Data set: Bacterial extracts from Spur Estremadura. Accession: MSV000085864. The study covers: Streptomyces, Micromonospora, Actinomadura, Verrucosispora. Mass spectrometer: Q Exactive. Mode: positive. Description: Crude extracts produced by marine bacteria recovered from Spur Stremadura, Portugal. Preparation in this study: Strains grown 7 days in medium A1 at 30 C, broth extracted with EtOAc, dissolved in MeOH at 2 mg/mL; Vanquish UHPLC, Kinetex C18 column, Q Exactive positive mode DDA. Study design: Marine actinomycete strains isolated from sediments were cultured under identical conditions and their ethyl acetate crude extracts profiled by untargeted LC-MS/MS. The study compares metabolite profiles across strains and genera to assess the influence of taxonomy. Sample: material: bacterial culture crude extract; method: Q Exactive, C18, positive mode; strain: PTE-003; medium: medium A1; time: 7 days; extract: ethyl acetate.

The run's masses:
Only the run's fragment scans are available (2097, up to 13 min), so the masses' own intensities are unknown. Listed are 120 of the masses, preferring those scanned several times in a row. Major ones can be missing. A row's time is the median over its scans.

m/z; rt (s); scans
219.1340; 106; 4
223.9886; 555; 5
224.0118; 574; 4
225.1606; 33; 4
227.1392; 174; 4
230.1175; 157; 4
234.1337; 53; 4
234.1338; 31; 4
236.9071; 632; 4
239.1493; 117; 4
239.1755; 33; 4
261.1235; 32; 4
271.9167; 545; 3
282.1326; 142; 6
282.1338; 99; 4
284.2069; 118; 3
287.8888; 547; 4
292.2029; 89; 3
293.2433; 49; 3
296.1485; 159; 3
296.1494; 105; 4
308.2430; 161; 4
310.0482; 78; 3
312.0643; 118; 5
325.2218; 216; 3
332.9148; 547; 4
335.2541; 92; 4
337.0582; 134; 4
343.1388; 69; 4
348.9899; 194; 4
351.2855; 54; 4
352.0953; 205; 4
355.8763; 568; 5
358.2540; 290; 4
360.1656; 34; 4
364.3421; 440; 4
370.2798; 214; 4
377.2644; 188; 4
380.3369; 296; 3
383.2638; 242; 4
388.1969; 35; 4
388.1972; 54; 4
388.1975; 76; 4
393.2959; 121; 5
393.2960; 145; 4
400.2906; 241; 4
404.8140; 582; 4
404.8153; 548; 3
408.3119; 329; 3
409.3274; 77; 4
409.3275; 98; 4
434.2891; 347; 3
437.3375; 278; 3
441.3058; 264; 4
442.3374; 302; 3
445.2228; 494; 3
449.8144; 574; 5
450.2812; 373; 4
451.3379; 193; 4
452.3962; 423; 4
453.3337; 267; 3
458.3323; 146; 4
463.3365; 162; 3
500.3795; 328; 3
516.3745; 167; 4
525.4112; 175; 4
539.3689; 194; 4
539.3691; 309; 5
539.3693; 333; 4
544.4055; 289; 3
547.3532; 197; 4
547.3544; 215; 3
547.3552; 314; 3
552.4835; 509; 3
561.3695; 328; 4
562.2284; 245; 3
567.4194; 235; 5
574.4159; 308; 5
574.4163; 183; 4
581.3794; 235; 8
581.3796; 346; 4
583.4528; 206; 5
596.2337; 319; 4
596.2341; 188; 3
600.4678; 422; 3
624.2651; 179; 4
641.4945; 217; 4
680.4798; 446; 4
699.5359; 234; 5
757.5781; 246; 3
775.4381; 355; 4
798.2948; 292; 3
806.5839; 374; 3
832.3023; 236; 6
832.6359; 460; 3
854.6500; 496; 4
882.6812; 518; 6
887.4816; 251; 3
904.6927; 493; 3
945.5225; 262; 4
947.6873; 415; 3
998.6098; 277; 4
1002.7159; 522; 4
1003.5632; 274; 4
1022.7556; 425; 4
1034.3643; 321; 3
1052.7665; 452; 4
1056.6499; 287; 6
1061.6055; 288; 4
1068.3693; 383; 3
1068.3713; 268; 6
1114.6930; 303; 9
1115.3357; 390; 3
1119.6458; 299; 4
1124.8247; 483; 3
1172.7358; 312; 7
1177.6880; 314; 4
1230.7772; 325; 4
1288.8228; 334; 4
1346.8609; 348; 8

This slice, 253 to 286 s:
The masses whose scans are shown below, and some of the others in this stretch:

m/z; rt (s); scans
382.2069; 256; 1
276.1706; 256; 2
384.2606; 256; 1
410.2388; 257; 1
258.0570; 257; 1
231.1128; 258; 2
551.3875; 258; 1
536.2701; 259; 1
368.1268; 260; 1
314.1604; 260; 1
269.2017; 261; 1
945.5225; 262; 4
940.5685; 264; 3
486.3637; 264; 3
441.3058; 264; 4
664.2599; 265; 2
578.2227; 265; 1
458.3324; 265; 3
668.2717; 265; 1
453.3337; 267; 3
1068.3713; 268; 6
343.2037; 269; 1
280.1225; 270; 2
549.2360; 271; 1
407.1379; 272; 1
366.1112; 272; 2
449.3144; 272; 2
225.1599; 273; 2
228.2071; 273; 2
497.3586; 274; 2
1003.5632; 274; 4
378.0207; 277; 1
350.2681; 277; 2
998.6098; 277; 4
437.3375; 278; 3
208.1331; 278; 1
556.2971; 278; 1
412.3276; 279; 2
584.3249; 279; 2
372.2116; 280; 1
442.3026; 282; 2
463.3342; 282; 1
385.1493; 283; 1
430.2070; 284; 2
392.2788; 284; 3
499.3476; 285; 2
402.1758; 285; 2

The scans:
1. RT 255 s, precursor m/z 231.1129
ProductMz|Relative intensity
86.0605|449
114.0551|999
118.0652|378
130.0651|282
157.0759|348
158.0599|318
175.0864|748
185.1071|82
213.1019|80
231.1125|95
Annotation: Ion formula C13H15N2O2+; adduct and structure open. Likely class: Indoles and derivatives.
Assigned peaks: 231.1125 C13H15N2O2+ precursor; 213.1019 C13H13N2O+ (H2O lost); 185.1071 C12H13N2+ (CH2O2 lost); 175.0864 C10H11N2O+ (C3H4O lost); 158.0599 C10H8NO+ (C3H7NO lost); 157.0759 C10H9N2+ (C3H6O2 lost); 130.0651 C9H8N+ (C4H7NO2 lost); 118.0652 C8H8N+ (C5H7NO2 lost); 114.0551 C5H8NO2+ (C8H7N lost); 86.0605 C4H8NO+ (C9H7NO lost)

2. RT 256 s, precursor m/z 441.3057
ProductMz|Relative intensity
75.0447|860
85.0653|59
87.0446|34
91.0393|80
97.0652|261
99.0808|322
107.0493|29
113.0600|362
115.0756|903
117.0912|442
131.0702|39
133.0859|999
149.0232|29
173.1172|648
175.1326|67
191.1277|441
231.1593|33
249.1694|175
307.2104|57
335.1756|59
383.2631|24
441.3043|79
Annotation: C21H45O9+; most likely C21H44O9 as [M+H]+. No structure assigned. Likely class: Organooxygen compounds.
Assigned peaks: 441.3043 C21H45O9+ precursor; 307.2104 C15H31O6+ (C6H14O3 lost); 249.1694 C12H25O5+ (C9H20O4 lost); 191.1277 C9H19O4+; 175.1326 C9H19O3+; 173.1172 C9H17O3+; 133.0859 C6H13O3+; 117.0912 C6H13O2+; 115.0756 C6H11O2+; 113.0600 C6H9O2+; 99.0808 C6H11O+; 97.0652 C6H9O+; 91.0393 C3H7O3+; 85.0653 C5H9O+; 75.0447 C3H7O2+

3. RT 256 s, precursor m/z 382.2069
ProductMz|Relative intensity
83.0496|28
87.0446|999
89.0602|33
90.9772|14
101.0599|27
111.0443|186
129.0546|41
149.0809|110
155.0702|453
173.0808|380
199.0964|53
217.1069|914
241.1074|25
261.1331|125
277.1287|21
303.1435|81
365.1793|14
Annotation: C16H32NO9+; most likely C16H28O9 as [M+NH4]+. No structure assigned.
Assigned peaks: 303.1435 C14H23O7+; 261.1331 C12H21O6+ (C4H11NO3 lost); 217.1069 C10H17O5+ (C6H15NO4 lost); 199.0964 C10H15O4+; 173.0808 C8H13O4+; 155.0702 C8H11O3+; 149.0809 C6H13O4+; 129.0546 C6H9O3+; 111.0443 C6H7O2+; 87.0446 C4H7O2+

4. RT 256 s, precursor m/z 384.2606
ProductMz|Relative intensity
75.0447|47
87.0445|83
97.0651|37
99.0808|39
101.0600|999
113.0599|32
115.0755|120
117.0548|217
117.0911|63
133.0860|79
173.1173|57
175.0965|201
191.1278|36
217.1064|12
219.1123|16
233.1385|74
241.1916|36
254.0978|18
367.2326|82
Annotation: Low-mass fragments fit 117.0548 C5H9O3+, 87.0445 C4H7O2+. Formula: undetermined. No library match.

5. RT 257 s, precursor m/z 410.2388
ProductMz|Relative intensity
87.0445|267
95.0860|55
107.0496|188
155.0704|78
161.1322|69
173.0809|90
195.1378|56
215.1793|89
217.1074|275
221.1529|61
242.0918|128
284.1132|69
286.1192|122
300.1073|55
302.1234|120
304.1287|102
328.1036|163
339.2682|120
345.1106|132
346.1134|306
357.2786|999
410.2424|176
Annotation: Low-mass fragments fit 161.1322 C12H17+, 95.0860 C7H11+, 87.0445 C4H7O2+. Formula: undetermined. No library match.

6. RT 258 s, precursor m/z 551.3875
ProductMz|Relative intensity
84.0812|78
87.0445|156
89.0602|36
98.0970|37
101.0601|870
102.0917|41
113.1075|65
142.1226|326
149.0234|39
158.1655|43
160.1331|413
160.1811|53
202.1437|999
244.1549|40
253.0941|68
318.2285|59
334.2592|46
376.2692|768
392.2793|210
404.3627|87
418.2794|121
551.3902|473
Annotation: Low-mass fragments fit 160.1811 C8H22N3+, 113.1075 C6H13N2+, 87.0445 C4H7O2+, 84.0812 C5H10N+. Formula: undetermined. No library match.

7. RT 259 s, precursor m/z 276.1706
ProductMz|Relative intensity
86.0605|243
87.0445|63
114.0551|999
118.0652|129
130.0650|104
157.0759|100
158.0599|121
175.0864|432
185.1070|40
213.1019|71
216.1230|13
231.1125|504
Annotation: Tentative composition C15H22N3O2+.
Assigned peaks: 231.1125 C13H15N2O2+ (C2H7N lost); 213.1019 C13H13N2O+; 185.1070 C12H13N2+ (C3H9NO2 lost); 175.0864 C10H11N2O+ (C5H11NO lost); 158.0599 C10H8NO+ (C5H14N2O lost); 157.0759 C10H9N2+ (C5H13NO2 lost); 130.0650 C9H8N+ (C6H14N2O2 lost); 118.0652 C8H8N+ (C7H14N2O2 lost); 114.0551 C5H8NO2+ (C10H14N2 lost); 87.0445 C4H7O2+ (C11H15N3 lost); 86.0605 C4H8NO+ (C11H14N2O lost)

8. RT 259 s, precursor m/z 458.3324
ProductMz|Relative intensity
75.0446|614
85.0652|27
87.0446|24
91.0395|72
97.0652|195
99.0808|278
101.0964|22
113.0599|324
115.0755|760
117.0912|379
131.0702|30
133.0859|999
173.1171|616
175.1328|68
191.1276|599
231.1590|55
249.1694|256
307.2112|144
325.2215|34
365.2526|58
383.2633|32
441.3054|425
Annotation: Elutes with scan 2, and the two masses fit one molecule, C21H44O9, as [M+H]+ there and [M+NH4]+ here. The ion is then C21H48NO9+.
Assigned peaks: 441.3054 C21H45O9+ (NH3 lost); 365.2526 C18H37O7+; 249.1694 C12H25O5+; 231.1590 C12H23O4+; 191.1276 C9H19O4+; 175.1328 C9H19O3+; 173.1171 C9H17O3+; 133.0859 C6H13O3+; 117.0912 C6H13O2+; 115.0755 C6H11O2+; 113.0599 C6H9O2+; 99.0808 C6H11O+; 97.0652 C6H9O+; 91.0395 C3H7O3+; 75.0446 C3H7O2+

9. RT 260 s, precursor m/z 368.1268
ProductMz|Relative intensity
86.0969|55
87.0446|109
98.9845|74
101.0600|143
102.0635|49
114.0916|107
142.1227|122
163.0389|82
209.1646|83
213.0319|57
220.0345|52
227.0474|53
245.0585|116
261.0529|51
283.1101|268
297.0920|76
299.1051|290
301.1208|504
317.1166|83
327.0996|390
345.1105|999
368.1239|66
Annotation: Low-mass fragments fit 87.0446 C4H7O2+, 86.0969 C5H12N+. Formula: undetermined. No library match.

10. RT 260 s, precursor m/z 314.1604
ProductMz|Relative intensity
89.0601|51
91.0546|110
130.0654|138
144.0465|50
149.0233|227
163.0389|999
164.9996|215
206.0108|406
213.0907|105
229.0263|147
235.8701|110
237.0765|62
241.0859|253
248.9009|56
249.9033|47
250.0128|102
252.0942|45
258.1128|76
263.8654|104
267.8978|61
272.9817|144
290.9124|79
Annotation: C15H24NO6+; most likely C15H20O6 as [M+NH4]+. No structure assigned.
Assigned peaks: 237.0765 C12H13O5+; 213.0907 C14H13O2+; 163.0389 C9H7O3+; 149.0233 C8H5O3+; 91.0546 C7H7+; 89.0601 C4H9O2+

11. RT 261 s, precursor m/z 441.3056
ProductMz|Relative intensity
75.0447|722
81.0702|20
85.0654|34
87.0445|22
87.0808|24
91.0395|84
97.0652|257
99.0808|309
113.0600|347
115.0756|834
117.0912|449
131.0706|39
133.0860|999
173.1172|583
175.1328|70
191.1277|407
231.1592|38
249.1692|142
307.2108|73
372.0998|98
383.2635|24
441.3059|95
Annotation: C21H45O9+; most likely C21H44O9 as [M+H]+. No structure assigned. Likely class: Organooxygen compounds.
Assigned peaks: 441.3059 C21H45O9+ precursor; 307.2108 C15H31O6+ (C6H14O3 lost); 249.1692 C12H25O5+ (C9H20O4 lost); 191.1277 C9H19O4+; 175.1328 C9H19O3+; 173.1172 C9H17O3+; 133.0860 C6H13O3+; 117.0912 C6H13O2+; 115.0756 C6H11O2+; 113.0600 C6H9O2+; 99.0808 C6H11O+; 97.0652 C6H9O+; 91.0395 C3H7O3+; 75.0447 C3H7O2+

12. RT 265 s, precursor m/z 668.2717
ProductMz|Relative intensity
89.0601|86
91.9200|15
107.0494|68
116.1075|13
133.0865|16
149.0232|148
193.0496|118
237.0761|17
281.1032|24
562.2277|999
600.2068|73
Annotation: Low-mass fragments fit 89.0601 C4H9O2+. Ranked ion formulas (unconfirmed): C35H42NO12+ 0.12. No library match.

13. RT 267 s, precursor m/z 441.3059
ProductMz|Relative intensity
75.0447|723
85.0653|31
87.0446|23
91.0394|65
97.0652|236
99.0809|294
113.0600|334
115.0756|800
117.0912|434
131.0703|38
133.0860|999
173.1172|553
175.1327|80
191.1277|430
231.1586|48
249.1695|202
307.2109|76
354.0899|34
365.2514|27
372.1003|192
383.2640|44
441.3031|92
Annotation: C21H45O9+; most likely C21H44O9 as [M+H]+. No structure assigned. Likely class: Organooxygen compounds.
Assigned peaks: 441.3031 C21H45O9+ precursor; 383.2640 C18H39O8+ (C3H6O lost); 307.2109 C15H31O6+ (C6H14O3 lost); 249.1695 C12H25O5+ (C9H20O4 lost); 231.1586 C12H23O4+; 191.1277 C9H19O4+; 175.1327 C9H19O3+; 173.1172 C9H17O3+; 133.0860 C6H13O3+; 117.0912 C6H13O2+; 115.0756 C6H11O2+; 113.0600 C6H9O2+; 99.0809 C6H11O+; 97.0652 C6H9O+; 91.0394 C3H7O3+; 75.0447 C3H7O2+

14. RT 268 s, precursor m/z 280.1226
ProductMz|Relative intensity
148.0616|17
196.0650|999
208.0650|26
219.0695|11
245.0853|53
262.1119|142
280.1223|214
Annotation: C12H18N5OS+; most likely C12H17N5OS as [M+H]+. No structure assigned.
Possible structures for C12H17N5OS [M+H]+ (probability): CSc1nc(NCC=C(C)CO)c2c(ncn2C)n1: 0.19; CSc1nc(NCC=C(C)CO)c2ncn(C)c2n1 (in silico): 0.06; CSc1nc(N(C)CC=C(C)CO)c2[nH]cnc2n1 (in silico): 0.04; none of these: 0.71
Assigned peaks: 280.1223 C12H18N5OS+ precursor; 262.1119 C12H16N5S+ (H2O lost); 245.0853 C12H13N4S+ (H2O + NH3 lost); 196.0650 C7H10N5S+ (C5H8O lost)

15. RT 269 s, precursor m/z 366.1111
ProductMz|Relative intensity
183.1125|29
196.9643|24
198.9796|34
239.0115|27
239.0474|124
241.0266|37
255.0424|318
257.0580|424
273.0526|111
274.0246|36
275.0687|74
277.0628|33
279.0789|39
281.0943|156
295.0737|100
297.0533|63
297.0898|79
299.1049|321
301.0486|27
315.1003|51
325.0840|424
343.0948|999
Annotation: Likely iron adduct ion: FeC17H26O5+.

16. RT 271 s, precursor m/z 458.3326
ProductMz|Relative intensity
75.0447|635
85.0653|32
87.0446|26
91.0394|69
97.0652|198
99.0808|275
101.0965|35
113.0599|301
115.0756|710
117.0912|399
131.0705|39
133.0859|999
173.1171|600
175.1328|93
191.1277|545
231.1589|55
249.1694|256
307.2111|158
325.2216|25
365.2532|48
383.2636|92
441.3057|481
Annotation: This mass peaks at the same time as that of scan 2, and together they fit one molecule, C21H44O9, as [M+H]+ there and [M+NH4]+ here. That would make the ion C21H48NO9+.
Assigned peaks: 441.3057 C21H45O9+ (NH3 lost); 383.2636 C18H39O8+ (C3H9NO lost); 365.2532 C18H37O7+; 249.1694 C12H25O5+; 231.1589 C12H23O4+; 191.1277 C9H19O4+; 175.1328 C9H19O3+; 173.1171 C9H17O3+; 133.0859 C6H13O3+; 117.0912 C6H13O2+; 115.0756 C6H11O2+; 113.0599 C6H9O2+; 99.0808 C6H11O+; 97.0652 C6H9O+; 91.0394 C3H7O3+; 75.0447 C3H7O2+

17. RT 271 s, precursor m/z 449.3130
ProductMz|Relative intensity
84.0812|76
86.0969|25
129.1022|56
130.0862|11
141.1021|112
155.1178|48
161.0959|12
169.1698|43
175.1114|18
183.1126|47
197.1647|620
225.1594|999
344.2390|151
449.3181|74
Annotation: Possibly a dimer of the ion at 225.1594. Low-mass fragments fit 84.0812 C5H10N+. Ranked ion formulas (unconfirmed): C24H41N4O4+ 0.18. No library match.

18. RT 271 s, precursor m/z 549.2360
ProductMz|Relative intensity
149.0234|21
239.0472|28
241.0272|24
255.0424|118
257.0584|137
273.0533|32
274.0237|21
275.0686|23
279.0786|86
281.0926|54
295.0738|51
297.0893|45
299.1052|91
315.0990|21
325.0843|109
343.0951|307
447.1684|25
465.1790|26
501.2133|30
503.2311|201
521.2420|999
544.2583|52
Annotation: Mass differences fit CO to 521.2420, CH2O2 to 503.2311. Formula: undetermined. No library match.

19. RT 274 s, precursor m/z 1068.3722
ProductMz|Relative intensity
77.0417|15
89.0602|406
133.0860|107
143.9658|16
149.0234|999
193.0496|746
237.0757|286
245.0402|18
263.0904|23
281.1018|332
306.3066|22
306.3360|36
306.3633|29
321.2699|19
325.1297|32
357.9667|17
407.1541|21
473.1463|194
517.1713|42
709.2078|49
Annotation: C52H62NO23+; most likely C52H58O23 as [M+NH4]+. No structure assigned.
Possible structures for C52H58O23 [M+NH4]+ (probability): Cochphthester G, O=C(OCCOCCO)c1ccccc1C(=O)OCCOCCOC(=O)c1ccccc1C(=O)OCCOCCOC(=O)c1ccccc1C(=O)OCCOCCOC(=O)c1ccccc1C(=O)OCCOCCO: 0.10; O=C(OCCO)c1ccccc1C(=O)OCCOCCOC(=O)c1ccccc1C(=O)OCCOCCOC(=O)c1ccccc1C(=O)OCCOCCOC(=O)c1ccccc1C(=O)OCCOCCOCCO (in silico): 0.04; none of these: 0.86
Assigned peaks: 517.1713 C26H29O11+; 473.1463 C24H25O10+; 281.1018 C14H17O6+; 237.0757 C12H13O5+; 193.0496 C10H9O4+; 149.0234 C8H5O3+; 133.0860 C6H13O3+; 89.0602 C4H9O2+

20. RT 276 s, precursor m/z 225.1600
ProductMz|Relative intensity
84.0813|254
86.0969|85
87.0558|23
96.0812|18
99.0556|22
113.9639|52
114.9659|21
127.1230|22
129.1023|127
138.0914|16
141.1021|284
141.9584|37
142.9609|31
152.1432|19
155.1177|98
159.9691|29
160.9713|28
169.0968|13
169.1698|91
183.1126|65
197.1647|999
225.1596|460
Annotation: Ion formula C12H21N2O2+; adduct and structure open.
Possible structures for C12H20N2O2 [M+H]+ (probability): CC(C)C=C1NC(=O)C(CC(C)C)NC1=O: 0.15; none of these: 0.85
Assigned peaks: 225.1596 C12H21N2O2+ precursor; 197.1647 C11H21N2O+ (CO lost); 183.1126 C9H15N2O2+ (C3H6 lost); 169.1698 C10H21N2+ (C2O2 lost); 155.1177 C8H15N2O+ (C4H6O lost); 141.1021 C7H13N2O+ (C5H8O lost); 129.1023 C6H13N2O+ (C6H8O lost); 86.0969 C5H12N+ (C7H9NO2 lost); 84.0813 C5H10N+ (C7H11NO2 lost)

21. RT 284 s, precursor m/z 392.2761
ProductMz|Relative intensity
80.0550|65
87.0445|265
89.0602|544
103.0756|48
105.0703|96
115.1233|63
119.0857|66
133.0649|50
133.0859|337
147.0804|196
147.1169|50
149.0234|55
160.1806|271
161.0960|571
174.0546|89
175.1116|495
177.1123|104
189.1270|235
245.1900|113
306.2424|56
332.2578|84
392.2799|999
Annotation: Low-mass fragments fit 160.1806 C8H22N3+, 147.1169 C11H15+, 119.0857 C9H11+, 115.1233 C6H15N2+, 105.0703 C8H9+, 89.0602 C4H9O2+, 87.0445 C4H7O2+. Commonly read as 89.0602 (polyethylene glycol unit), though other structures fit. Ranked ion formulas (unconfirmed): C18H38N3O6+ 0.15. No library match.

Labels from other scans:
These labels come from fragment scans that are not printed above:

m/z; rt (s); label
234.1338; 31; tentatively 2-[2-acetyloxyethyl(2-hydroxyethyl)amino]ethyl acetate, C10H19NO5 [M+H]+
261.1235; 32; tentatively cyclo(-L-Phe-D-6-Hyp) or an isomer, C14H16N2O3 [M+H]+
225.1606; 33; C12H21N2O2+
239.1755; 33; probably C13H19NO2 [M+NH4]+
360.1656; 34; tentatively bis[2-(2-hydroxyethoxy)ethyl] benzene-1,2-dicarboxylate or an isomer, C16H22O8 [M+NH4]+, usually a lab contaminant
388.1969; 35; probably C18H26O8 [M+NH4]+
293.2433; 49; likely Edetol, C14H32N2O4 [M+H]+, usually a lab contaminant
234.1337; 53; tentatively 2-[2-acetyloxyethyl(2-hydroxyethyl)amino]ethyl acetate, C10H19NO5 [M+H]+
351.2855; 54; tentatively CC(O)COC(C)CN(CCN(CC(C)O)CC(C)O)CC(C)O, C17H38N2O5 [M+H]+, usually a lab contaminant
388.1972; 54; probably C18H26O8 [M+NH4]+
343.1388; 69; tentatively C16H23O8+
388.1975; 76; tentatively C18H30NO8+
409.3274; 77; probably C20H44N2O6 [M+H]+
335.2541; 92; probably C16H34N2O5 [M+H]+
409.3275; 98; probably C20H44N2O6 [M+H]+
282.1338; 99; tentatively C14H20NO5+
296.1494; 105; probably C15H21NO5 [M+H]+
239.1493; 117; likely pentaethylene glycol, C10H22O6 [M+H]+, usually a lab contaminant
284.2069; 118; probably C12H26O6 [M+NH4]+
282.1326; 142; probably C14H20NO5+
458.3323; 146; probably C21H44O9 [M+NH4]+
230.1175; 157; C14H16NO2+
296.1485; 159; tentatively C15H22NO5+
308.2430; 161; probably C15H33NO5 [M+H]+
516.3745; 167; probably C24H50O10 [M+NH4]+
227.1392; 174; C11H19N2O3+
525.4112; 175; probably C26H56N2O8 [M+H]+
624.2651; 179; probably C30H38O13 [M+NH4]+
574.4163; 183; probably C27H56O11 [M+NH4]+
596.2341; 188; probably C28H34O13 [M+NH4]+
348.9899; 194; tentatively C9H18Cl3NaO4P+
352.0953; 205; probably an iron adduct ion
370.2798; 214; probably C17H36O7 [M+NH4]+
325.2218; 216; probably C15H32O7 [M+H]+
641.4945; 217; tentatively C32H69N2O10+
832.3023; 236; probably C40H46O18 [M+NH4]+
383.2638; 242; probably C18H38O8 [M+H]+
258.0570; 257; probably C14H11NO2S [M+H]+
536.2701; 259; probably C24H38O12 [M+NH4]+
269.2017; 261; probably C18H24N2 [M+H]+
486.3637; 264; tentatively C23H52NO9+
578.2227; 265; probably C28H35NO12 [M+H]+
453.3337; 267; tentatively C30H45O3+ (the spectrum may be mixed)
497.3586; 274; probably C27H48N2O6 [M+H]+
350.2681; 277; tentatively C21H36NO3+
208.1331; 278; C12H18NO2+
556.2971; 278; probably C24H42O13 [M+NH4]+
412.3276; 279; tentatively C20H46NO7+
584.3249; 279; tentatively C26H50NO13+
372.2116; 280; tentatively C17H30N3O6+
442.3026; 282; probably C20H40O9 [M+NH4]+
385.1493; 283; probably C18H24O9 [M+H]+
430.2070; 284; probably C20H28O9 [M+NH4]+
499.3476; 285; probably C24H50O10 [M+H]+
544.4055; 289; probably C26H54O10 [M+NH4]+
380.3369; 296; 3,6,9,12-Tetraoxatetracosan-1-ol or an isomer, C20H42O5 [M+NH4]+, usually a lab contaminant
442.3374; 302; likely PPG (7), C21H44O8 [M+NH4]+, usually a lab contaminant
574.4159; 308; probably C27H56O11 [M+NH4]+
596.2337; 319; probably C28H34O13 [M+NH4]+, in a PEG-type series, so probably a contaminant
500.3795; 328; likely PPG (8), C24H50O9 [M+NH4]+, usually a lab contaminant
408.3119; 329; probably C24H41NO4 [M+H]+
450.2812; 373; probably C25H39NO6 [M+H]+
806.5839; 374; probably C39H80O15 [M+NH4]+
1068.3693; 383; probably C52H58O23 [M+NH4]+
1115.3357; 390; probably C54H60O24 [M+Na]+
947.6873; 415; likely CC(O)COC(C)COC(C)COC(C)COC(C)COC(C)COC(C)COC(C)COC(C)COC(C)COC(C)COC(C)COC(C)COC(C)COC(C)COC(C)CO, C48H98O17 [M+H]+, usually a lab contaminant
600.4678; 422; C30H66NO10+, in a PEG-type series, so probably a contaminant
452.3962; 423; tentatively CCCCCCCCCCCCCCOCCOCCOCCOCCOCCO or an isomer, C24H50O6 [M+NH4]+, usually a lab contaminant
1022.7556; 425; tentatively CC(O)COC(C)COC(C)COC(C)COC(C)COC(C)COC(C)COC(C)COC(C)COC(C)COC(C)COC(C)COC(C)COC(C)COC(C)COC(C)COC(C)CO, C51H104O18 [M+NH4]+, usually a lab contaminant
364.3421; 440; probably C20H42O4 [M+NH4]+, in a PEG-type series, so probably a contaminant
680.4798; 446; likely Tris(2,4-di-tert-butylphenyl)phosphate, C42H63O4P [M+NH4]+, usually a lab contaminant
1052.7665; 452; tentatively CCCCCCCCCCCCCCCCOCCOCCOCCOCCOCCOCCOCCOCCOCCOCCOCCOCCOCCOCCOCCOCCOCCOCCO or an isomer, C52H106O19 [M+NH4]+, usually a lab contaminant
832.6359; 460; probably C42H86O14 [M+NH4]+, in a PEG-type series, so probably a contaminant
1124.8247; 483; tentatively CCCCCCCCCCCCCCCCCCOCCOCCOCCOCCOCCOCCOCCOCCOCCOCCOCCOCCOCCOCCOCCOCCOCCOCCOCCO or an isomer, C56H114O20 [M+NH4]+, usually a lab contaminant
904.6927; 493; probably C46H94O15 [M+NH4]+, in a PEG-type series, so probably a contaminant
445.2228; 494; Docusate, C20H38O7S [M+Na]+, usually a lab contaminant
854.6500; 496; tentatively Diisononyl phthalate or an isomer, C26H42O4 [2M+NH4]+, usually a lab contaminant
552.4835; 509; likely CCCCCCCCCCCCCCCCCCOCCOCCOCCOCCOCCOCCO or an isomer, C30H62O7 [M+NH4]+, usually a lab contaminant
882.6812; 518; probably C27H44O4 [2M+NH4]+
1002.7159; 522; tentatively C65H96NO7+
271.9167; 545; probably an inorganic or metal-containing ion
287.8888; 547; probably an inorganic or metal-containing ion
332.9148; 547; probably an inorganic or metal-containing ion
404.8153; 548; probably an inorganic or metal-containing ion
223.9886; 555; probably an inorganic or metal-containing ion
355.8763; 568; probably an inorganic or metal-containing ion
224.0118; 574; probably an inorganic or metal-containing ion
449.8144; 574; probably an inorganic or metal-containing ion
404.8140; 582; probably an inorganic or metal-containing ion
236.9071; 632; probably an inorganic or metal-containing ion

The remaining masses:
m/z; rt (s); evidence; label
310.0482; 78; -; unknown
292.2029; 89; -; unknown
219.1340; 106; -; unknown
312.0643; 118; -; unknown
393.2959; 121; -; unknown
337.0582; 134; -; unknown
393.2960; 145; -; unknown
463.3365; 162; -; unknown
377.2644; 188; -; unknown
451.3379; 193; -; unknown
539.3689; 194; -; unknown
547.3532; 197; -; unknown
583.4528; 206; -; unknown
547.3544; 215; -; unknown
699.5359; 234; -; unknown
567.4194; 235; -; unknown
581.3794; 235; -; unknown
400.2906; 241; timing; probably [M+NH4]+ of the molecule that gives 383.2638 (C18H38O8)
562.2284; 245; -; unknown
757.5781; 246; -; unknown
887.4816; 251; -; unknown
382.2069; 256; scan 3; probably C16H28O9 [M+NH4]+
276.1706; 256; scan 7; tentatively C15H22N3O2+
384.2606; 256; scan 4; unknown
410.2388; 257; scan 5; unknown
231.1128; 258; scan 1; C13H15N2O2+
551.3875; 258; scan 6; unknown
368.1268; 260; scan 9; unknown
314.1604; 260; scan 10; probably C15H20O6 [M+NH4]+
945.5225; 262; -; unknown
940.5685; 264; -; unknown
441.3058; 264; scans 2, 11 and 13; probably C21H44O9 [M+H]+
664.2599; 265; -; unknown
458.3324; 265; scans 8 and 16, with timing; probably [M+NH4]+ of the molecule that gives 441.3058 (C21H44O9)
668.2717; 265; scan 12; unknown
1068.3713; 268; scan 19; probably C52H58O23 [M+NH4]+
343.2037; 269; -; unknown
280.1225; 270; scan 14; probably C12H17N5OS [M+H]+
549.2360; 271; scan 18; unknown
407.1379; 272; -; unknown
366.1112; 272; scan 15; probably an iron adduct ion
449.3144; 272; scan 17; unknown
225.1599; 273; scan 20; C12H21N2O2+
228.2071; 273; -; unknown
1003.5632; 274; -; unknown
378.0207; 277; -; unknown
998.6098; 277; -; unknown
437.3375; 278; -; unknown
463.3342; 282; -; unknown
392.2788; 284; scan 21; unknown
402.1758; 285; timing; probably [M+NH4]+ of the molecule that gives 385.1493 (C18H24O9)
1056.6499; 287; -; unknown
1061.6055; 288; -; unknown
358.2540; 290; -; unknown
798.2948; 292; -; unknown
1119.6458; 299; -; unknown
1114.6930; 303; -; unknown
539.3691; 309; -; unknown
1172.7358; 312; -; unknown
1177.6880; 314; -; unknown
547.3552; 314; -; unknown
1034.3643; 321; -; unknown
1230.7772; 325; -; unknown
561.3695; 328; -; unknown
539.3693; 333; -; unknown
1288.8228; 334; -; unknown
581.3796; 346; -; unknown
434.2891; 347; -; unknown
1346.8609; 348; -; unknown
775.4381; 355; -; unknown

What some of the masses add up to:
- At 242 s, 2 masses probably come from one molecule, C18H38O8: 383.2638 [M+H]+ and 400.2906 [M+NH4]+.
- At 264 s, 2 masses probably come from one molecule, C21H44O9: 441.3058 [M+H]+ and 458.3324 [M+NH4]+.
- At 283 s, 2 masses probably come from one molecule, C18H24O9: 385.1493 [M+H]+ and 402.1758 [M+NH4]+.